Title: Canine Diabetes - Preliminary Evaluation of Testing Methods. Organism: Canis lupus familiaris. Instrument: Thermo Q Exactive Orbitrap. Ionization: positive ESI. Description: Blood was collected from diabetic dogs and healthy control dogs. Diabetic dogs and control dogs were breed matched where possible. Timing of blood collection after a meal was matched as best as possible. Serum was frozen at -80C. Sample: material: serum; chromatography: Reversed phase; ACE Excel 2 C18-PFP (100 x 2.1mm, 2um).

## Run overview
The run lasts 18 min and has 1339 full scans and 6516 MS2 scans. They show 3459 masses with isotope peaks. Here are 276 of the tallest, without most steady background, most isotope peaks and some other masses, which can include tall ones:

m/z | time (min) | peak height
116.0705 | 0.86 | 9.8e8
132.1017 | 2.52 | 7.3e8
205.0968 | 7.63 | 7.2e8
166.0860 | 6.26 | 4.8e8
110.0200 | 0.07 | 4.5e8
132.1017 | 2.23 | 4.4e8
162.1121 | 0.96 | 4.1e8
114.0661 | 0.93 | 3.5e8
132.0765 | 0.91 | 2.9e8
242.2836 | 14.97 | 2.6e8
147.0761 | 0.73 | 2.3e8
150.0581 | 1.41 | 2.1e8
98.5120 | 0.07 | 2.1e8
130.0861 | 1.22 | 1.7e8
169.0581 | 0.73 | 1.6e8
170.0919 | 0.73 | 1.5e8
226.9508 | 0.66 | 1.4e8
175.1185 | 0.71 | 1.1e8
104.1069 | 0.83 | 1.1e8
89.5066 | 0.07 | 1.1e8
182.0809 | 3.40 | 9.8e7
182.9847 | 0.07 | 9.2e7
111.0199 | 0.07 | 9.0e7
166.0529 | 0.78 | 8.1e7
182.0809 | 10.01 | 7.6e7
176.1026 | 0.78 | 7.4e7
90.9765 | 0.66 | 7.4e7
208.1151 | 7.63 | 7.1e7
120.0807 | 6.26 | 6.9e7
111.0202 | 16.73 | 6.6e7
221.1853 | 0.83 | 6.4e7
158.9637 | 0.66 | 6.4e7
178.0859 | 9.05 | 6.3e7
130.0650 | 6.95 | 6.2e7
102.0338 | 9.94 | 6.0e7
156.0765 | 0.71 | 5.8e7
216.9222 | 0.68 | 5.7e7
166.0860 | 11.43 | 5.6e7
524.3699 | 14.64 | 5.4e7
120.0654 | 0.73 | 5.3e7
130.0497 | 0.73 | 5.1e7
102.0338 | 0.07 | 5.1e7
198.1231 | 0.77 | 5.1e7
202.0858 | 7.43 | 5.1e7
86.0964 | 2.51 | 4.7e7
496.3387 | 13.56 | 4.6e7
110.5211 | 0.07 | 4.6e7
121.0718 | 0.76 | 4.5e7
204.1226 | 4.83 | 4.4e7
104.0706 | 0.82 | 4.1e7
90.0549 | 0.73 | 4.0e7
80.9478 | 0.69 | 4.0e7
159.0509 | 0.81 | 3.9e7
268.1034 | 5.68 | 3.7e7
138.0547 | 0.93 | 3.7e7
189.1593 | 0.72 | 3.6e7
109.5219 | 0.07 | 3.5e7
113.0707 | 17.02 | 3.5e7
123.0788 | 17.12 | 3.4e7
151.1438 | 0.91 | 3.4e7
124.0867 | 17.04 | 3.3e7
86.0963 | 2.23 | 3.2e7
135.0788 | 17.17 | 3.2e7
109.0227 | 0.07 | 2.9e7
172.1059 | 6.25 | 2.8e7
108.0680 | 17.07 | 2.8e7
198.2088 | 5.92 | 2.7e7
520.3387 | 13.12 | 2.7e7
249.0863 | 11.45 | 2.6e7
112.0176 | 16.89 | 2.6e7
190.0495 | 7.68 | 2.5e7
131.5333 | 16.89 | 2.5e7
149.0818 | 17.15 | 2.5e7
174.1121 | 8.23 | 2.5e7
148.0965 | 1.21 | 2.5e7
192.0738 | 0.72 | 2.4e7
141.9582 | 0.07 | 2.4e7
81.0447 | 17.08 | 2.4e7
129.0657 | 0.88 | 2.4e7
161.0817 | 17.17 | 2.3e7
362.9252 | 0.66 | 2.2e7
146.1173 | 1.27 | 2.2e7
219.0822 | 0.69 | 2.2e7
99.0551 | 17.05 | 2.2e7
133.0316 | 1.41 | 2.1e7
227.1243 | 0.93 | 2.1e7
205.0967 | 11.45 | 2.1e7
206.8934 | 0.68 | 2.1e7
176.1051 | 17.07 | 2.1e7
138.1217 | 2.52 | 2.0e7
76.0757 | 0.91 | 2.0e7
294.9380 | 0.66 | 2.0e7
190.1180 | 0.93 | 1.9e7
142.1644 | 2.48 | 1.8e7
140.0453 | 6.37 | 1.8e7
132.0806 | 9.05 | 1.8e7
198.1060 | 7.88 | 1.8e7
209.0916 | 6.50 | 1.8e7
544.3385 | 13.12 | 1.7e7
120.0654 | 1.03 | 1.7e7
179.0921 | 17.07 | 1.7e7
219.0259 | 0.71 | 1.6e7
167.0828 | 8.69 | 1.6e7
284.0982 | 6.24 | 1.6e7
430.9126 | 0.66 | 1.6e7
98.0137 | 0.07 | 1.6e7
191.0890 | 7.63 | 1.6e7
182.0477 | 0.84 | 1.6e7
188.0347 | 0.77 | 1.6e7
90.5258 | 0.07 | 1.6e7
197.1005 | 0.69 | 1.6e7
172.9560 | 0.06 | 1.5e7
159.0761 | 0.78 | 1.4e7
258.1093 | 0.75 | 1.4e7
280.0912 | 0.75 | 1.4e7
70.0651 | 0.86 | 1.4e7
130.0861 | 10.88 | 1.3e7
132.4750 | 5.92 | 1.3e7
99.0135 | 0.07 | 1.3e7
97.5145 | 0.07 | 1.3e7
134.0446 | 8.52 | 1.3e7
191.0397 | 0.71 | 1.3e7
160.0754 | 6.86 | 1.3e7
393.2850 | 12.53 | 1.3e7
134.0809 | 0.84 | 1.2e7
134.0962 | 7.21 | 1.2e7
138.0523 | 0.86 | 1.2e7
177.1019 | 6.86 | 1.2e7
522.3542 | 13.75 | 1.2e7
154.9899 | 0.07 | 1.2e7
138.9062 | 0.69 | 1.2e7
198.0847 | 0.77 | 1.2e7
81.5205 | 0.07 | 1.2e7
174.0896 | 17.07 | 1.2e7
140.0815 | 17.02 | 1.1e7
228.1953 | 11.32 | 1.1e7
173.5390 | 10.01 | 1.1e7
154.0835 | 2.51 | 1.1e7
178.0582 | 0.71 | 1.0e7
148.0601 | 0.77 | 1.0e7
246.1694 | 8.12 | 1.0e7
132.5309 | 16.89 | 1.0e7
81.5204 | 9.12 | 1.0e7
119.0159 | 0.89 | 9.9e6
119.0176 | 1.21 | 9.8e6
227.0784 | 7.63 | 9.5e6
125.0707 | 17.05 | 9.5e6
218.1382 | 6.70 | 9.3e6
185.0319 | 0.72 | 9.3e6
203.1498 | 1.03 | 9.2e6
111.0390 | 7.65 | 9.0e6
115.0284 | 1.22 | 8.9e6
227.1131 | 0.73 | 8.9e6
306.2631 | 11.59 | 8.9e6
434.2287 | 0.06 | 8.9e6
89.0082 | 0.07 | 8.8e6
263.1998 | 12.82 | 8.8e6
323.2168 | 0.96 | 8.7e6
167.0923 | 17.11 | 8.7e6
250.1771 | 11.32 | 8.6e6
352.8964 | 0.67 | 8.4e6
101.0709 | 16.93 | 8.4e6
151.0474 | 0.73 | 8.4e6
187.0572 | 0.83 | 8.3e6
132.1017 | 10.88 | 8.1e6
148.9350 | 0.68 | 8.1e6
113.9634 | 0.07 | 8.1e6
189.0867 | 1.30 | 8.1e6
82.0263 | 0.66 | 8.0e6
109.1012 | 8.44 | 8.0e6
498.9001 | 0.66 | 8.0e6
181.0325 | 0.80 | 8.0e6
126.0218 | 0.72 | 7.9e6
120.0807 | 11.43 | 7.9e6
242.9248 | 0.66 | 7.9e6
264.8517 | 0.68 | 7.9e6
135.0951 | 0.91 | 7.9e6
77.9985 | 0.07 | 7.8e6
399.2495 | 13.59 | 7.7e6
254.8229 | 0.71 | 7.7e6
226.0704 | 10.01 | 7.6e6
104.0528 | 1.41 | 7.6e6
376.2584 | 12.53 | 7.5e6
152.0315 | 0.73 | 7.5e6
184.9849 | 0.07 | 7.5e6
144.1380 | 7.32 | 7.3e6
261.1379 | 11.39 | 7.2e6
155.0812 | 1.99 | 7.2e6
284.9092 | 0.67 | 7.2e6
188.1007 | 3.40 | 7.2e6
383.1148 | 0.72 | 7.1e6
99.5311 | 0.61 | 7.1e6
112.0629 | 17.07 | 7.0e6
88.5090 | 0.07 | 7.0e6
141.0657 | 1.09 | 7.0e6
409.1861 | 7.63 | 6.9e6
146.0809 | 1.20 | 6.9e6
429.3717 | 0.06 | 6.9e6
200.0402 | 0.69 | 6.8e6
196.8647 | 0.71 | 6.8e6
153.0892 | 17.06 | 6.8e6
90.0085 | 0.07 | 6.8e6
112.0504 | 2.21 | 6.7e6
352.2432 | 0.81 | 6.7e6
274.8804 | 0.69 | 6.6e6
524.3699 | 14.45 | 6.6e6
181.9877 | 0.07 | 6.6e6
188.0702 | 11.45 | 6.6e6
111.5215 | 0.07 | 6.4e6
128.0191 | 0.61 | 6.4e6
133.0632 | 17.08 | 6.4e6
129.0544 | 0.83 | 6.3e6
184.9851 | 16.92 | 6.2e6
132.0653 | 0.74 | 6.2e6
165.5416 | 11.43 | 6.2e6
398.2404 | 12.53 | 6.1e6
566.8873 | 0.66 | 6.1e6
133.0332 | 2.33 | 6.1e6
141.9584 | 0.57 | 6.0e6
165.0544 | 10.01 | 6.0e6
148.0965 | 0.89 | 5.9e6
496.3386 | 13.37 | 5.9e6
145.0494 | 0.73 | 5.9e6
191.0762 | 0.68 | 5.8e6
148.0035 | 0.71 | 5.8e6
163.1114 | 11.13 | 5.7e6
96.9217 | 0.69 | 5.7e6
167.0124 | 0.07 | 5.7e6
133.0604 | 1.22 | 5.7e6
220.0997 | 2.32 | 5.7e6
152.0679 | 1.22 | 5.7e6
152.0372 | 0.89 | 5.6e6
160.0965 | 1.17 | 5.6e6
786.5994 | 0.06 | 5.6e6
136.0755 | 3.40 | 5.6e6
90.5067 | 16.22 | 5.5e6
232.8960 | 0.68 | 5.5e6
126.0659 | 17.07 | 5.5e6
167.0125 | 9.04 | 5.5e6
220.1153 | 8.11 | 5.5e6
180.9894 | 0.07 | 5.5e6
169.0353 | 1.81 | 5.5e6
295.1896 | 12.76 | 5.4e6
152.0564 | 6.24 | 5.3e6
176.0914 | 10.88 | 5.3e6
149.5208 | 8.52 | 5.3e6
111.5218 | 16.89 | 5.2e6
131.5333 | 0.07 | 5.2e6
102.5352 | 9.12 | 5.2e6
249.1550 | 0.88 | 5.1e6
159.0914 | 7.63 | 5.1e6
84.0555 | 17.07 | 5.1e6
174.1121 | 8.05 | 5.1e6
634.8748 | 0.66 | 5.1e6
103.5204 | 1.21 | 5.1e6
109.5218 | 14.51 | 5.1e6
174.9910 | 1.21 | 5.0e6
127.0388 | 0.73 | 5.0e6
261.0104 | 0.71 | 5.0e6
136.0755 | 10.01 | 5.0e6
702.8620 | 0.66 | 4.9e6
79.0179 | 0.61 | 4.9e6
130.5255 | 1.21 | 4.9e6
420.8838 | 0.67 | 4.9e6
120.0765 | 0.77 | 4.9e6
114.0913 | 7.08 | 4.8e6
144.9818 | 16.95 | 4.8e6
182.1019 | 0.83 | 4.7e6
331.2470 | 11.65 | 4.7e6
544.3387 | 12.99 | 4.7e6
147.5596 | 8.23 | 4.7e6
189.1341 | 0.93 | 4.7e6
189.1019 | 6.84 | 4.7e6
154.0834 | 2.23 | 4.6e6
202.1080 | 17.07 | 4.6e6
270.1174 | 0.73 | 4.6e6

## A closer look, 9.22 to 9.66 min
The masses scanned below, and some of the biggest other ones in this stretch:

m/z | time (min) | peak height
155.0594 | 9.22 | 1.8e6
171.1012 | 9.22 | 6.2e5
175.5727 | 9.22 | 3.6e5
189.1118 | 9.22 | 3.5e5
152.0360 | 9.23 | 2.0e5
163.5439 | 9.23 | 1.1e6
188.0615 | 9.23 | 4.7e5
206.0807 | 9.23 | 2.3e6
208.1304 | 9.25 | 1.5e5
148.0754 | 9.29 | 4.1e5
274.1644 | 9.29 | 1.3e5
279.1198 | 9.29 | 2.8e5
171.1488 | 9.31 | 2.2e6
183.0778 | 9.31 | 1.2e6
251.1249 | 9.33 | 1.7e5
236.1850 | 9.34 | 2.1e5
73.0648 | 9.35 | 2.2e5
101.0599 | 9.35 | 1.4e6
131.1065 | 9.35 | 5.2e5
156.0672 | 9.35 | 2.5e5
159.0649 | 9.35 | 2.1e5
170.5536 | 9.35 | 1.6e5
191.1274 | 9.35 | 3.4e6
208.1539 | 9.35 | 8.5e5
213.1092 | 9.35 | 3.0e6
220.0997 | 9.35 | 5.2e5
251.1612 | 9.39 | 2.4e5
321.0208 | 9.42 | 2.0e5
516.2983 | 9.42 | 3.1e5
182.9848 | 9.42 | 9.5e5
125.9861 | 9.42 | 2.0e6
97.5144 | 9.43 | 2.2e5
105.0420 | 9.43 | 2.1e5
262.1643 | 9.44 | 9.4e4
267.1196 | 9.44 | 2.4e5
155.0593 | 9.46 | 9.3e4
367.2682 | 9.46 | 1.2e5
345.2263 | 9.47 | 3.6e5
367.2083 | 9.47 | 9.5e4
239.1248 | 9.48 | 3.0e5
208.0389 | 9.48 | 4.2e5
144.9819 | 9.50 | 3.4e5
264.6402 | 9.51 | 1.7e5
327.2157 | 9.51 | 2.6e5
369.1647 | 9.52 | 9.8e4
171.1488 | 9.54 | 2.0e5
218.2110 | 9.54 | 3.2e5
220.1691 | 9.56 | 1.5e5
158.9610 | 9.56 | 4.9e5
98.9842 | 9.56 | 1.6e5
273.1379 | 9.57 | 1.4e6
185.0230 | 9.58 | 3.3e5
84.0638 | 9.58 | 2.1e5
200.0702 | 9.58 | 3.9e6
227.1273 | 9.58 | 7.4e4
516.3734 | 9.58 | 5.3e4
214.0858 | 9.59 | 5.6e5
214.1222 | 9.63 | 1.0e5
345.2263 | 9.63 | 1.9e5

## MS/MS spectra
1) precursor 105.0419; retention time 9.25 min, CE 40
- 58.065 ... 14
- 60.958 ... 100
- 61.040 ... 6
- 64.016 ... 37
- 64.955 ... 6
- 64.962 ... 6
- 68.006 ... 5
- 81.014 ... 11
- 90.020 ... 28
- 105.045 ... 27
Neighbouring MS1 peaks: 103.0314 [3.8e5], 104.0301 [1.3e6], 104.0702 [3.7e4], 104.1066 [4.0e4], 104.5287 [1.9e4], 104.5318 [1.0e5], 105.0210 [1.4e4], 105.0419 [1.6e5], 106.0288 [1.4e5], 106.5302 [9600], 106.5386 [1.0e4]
Ion formula probably C4H6N2Na+. This ion alone may not settle the call.

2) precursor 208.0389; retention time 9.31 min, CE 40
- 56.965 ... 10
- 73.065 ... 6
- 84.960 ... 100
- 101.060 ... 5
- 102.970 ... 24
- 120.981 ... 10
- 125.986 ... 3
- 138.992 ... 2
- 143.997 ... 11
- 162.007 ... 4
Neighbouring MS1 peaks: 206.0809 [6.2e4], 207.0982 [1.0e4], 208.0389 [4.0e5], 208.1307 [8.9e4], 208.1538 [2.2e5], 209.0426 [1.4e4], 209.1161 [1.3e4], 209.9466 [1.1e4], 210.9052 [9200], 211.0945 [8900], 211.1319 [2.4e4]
Likely inorganic or metal-containing ion.

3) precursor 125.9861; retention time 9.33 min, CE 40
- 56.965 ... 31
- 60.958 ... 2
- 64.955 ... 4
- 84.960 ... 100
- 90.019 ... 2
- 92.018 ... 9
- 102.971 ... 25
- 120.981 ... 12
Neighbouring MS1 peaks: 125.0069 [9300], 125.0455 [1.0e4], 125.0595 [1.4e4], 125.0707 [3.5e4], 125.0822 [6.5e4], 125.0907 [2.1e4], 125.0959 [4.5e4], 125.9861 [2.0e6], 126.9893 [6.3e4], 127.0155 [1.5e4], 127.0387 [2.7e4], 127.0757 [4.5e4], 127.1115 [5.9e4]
Likely inorganic or metal-containing ion.

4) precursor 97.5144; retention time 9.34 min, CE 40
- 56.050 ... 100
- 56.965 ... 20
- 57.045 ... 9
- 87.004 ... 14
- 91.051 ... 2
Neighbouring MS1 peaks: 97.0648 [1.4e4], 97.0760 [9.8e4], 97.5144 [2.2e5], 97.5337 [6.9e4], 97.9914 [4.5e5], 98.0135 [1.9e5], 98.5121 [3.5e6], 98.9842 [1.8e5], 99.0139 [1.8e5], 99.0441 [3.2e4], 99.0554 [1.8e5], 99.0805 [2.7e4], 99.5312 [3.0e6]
Not annotated. The spectrum may be mixed.

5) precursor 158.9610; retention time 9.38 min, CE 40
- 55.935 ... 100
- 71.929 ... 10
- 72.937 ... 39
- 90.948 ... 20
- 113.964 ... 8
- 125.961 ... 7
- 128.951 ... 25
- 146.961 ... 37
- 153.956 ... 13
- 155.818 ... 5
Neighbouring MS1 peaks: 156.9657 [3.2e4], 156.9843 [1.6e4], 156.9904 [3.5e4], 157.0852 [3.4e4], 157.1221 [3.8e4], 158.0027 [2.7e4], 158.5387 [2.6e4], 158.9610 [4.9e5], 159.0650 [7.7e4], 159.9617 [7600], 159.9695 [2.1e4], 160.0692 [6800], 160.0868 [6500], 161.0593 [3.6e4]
Likely inorganic or metal-containing ion.

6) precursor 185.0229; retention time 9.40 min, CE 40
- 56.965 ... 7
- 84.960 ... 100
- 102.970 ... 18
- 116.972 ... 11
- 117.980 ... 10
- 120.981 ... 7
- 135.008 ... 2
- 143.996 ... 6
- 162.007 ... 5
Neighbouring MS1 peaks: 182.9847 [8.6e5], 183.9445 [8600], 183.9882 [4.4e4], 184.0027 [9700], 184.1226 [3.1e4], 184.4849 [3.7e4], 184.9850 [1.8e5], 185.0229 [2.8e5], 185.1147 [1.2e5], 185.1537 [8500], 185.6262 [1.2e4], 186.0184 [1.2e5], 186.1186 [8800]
Likely calcium adduct ion: CaC5H9N2O3+. The spectrum may be mixed.

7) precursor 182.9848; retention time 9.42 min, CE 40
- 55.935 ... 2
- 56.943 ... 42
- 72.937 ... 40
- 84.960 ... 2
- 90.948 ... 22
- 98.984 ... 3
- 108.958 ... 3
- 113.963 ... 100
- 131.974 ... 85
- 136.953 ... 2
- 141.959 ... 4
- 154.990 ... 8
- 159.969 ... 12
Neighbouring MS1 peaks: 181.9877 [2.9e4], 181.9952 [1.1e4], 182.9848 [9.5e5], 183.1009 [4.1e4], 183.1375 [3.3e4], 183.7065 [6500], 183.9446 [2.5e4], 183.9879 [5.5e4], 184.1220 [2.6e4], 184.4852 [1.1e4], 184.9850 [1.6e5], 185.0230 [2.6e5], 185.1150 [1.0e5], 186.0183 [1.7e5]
Likely inorganic or metal-containing ion.

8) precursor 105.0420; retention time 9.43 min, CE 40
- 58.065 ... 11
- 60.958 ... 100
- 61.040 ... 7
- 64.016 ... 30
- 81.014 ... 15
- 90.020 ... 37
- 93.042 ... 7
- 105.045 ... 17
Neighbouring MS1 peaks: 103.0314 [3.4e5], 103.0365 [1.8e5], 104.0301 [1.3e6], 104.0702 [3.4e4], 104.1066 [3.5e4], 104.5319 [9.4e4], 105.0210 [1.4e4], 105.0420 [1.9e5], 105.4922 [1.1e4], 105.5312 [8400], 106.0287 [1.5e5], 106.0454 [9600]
Composition C4H6N2Na+; not identified further. This ion alone may not settle the call. Much of the strong signal is not assigned to this ion.

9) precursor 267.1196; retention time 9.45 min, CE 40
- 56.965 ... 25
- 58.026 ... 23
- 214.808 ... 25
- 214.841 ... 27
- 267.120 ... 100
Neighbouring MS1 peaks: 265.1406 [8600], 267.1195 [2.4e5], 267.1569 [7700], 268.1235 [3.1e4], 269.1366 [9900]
Ion formula probably C12H20NaO5+. This ion alone may not settle the call.

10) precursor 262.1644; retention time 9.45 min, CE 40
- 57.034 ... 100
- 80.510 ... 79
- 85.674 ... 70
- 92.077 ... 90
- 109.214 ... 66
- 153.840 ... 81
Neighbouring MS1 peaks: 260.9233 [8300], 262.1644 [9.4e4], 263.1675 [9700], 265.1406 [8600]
Ion formula probably C12H24NO5+. Much of the strong signal is not assigned to this ion.

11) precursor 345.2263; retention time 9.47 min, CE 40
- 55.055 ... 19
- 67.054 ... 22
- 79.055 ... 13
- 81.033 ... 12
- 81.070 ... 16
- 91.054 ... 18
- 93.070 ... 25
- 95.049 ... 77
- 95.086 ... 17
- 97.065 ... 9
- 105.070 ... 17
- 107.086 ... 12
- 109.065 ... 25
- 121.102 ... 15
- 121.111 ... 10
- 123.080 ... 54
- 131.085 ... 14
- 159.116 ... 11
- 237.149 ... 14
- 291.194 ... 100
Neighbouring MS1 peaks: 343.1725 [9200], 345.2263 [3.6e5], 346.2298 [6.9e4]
Composition C18H33O6+; not identified further.
Annotated peaks: 55.055 = C4H7+; 67.054 = C5H7+; 79.055 = C6H7+; 81.033 = C5H5O+; 81.070 = C6H9+; 91.054 = C7H7+; 93.070 = C7H9+; 95.049 = C6H7O+; 95.086 = C7H11+; 97.065 = C6H9O+; 105.070 = C8H9+; 107.086 = C8H11+; 109.065 = C7H9O+; 121.102 = C9H13+; 123.080 = C8H11O+; 131.085 = C10H11+; 159.116 = C12H15+

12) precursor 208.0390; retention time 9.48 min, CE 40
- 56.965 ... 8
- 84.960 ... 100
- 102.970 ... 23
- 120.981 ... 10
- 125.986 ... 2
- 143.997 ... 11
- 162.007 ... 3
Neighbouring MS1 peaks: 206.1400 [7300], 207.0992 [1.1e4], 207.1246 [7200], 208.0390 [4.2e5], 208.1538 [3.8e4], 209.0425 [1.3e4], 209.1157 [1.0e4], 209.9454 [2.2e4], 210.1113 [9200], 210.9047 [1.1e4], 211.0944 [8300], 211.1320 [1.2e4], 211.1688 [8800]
Likely inorganic or metal-containing ion.

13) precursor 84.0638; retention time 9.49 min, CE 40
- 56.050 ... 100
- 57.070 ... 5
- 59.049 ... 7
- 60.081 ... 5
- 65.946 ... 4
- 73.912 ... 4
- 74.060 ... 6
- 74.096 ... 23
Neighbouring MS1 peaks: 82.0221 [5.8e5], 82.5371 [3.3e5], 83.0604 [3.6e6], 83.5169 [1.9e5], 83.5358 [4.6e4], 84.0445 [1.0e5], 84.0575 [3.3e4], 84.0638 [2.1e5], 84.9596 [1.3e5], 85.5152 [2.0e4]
Ion C4H7N2+, likely [M+H]+ of C4H6N2; structure open. What was isolated is the M+1 isotope of that ion. The spectrum may be mixed.

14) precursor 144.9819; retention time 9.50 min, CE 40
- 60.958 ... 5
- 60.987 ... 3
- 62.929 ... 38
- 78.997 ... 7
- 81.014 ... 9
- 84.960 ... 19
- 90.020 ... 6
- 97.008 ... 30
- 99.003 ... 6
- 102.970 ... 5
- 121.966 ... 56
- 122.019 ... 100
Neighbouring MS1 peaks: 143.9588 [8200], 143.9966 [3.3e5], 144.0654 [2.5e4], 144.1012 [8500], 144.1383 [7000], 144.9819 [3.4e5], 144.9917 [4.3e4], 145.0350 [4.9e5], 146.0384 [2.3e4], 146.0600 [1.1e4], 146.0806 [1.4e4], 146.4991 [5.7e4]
Likely inorganic or metal-containing ion. The spectrum may be mixed.

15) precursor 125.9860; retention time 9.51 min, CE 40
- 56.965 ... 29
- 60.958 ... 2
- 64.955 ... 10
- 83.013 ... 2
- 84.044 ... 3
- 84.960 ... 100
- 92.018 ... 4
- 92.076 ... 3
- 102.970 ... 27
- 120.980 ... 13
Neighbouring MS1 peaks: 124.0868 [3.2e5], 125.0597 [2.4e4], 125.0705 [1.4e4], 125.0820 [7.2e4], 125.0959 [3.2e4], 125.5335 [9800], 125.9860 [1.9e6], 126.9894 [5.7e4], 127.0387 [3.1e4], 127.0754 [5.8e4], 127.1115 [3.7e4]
Likely inorganic or metal-containing ion.

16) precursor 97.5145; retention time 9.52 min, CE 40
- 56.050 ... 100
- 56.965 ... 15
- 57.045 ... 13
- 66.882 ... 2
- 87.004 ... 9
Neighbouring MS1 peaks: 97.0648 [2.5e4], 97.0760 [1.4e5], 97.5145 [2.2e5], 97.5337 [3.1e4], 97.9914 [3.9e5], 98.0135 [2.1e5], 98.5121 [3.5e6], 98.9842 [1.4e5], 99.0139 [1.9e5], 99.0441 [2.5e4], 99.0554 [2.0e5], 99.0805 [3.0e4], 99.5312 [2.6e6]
Not annotated. The spectrum may be mixed.

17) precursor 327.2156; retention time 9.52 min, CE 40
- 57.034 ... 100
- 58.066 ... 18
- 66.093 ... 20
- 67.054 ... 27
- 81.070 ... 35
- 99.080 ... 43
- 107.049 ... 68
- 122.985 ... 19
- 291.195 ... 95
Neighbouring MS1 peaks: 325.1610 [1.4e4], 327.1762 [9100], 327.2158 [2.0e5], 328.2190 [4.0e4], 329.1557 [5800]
Ion formula probably C18H31O5+. This ion alone may not settle the call.
Annotated peaks: 57.034 = C3H5O+; 67.054 = C5H7+; 81.070 = C6H9+; 99.080 = C6H11O+; 107.049 = C7H7O+; 291.195 = C18H27O3+ (2 H2O lost)

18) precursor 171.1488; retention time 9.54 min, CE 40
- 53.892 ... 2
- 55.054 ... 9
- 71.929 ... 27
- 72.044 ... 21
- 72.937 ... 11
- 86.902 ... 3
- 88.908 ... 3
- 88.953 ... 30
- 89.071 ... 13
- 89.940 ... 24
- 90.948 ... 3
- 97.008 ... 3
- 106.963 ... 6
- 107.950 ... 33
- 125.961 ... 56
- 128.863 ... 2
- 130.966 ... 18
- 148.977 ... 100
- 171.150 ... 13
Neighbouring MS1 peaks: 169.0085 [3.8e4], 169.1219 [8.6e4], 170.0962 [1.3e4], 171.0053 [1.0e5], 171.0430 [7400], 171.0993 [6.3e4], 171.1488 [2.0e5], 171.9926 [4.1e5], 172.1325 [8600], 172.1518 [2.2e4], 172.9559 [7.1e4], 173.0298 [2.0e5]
Ion formula probably C9H19N2O+. Much of the strong signal is not assigned to this ion.

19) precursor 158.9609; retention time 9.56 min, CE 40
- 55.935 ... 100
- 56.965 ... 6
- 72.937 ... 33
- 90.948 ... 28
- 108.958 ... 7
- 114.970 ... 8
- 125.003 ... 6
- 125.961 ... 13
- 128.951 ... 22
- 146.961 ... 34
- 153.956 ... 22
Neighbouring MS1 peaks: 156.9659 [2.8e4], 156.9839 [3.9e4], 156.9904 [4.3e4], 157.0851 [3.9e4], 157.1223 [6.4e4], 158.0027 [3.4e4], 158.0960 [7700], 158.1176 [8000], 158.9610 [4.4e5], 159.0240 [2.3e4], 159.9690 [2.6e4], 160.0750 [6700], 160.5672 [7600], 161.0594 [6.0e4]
Likely inorganic or metal-containing ion.

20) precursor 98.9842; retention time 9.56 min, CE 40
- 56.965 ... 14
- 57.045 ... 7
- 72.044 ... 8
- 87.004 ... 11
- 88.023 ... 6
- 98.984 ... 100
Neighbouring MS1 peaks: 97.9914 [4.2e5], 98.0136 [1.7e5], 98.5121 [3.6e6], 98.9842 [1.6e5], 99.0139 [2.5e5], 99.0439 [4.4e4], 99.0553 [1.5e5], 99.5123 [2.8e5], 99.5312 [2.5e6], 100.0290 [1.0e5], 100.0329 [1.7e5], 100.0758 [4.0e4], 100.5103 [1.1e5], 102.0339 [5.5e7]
Ion formula probably C2H4KO2+. This spectrum alone may not be enough to confirm it. The spectrum may be mixed.

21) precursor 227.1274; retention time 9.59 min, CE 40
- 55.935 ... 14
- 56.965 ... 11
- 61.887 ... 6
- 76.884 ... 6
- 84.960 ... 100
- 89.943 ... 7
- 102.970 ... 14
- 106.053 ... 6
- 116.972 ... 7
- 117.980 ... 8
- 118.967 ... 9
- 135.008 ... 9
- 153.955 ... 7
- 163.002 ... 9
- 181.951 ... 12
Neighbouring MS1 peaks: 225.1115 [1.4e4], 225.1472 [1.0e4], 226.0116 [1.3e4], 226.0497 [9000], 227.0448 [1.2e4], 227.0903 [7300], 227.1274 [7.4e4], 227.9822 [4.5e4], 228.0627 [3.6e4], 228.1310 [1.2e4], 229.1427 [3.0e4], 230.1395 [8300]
Ion formula probably C12H19O4+. This ion alone may not settle the call. Much of the strong signal is not assigned to this ion.

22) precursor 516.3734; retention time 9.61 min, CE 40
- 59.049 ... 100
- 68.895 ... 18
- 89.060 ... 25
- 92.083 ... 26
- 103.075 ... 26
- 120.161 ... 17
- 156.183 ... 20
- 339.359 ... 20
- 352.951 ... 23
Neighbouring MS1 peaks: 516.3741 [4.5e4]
Unassigned.

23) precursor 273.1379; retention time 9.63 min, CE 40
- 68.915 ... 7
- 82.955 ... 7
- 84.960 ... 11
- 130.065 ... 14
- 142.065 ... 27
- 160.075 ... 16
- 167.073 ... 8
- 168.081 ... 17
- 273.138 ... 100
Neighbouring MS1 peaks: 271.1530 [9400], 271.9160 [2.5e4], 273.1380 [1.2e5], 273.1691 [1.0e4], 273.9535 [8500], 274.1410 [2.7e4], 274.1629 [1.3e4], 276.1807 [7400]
Ion formula probably C19H17N2+.
Annotated peaks: 130.065 = C9H8N+; 142.065 = C10H8N+; 167.073 = C12H9N+•; 168.081 = C12H10N+; 273.138 = precursor

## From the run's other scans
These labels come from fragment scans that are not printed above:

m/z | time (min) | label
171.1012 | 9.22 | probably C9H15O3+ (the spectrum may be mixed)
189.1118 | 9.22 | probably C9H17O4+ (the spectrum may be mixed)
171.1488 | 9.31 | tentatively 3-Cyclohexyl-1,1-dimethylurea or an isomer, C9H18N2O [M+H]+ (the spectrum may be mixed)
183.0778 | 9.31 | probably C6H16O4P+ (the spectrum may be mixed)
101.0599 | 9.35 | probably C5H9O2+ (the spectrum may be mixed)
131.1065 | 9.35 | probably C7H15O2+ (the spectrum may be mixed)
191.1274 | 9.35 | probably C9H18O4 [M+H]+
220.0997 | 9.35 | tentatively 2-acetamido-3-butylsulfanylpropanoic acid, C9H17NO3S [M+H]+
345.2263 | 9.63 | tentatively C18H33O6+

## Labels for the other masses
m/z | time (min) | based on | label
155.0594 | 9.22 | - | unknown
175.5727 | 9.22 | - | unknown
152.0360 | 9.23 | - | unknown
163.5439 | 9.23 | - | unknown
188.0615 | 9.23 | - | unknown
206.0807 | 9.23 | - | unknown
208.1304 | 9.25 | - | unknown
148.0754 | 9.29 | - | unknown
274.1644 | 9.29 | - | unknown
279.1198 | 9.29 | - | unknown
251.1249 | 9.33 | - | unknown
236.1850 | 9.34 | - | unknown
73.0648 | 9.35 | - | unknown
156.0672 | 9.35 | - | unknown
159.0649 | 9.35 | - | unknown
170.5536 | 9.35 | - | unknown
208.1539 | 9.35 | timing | probably [M+NH4]+ of the molecule that gives 191.1274 (C9H18O4)
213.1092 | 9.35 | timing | probably [M+Na]+ of the molecule that gives 191.1274 (C9H18O4)
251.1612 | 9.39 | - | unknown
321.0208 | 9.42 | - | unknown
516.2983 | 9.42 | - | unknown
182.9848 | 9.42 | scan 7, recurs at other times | probably an inorganic or metal-containing ion (perhaps background, or a peak's tail)
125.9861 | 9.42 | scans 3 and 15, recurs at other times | probably an inorganic or metal-containing ion (perhaps background, or a peak's tail)
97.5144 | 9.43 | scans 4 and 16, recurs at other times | unknown (perhaps background, or a peak's tail)
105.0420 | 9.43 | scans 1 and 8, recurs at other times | tentatively C4H6N2Na+ (perhaps background, or a peak's tail)
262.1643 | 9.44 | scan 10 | tentatively C12H24NO5+ (the spectrum may be mixed)
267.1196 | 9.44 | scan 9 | tentatively C12H20NaO5+
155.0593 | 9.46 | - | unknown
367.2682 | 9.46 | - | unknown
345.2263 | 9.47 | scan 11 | C18H33O6+
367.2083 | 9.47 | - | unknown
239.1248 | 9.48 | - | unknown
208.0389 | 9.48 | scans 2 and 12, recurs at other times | probably an inorganic or metal-containing ion (perhaps background, or a peak's tail)
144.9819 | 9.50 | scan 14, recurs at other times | probably an inorganic or metal-containing ion (perhaps background, or a peak's tail)
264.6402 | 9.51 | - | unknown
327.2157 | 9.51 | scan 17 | tentatively C18H31O5+
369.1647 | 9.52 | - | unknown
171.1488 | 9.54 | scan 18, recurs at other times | tentatively C9H19N2O+ (the spectrum may be mixed) (perhaps background, or a peak's tail)
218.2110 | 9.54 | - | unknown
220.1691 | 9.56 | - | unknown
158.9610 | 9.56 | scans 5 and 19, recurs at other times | probably an inorganic or metal-containing ion (perhaps background, or a peak's tail)
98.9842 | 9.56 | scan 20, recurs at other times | tentatively C2H4KO2+ (the spectrum may be mixed) (perhaps background, or a peak's tail)
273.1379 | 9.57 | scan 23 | tentatively C19H17N2+
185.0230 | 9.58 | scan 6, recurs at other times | probably a calcium adduct ion (perhaps background, or a peak's tail)
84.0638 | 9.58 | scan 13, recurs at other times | perhaps an isotope peak of C4H7N2+ (perhaps background, or a peak's tail)
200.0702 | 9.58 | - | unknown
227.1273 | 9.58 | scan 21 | tentatively C12H19O4+ (the spectrum may be mixed)
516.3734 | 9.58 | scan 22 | unknown
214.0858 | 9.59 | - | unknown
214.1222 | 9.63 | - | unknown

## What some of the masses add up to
- At 9.35 min, 3 masses probably come from one molecule, C9H18O4: 191.1274 [M+H]+, 213.1092 [M+Na]+ and 208.1539 [M+NH4]+.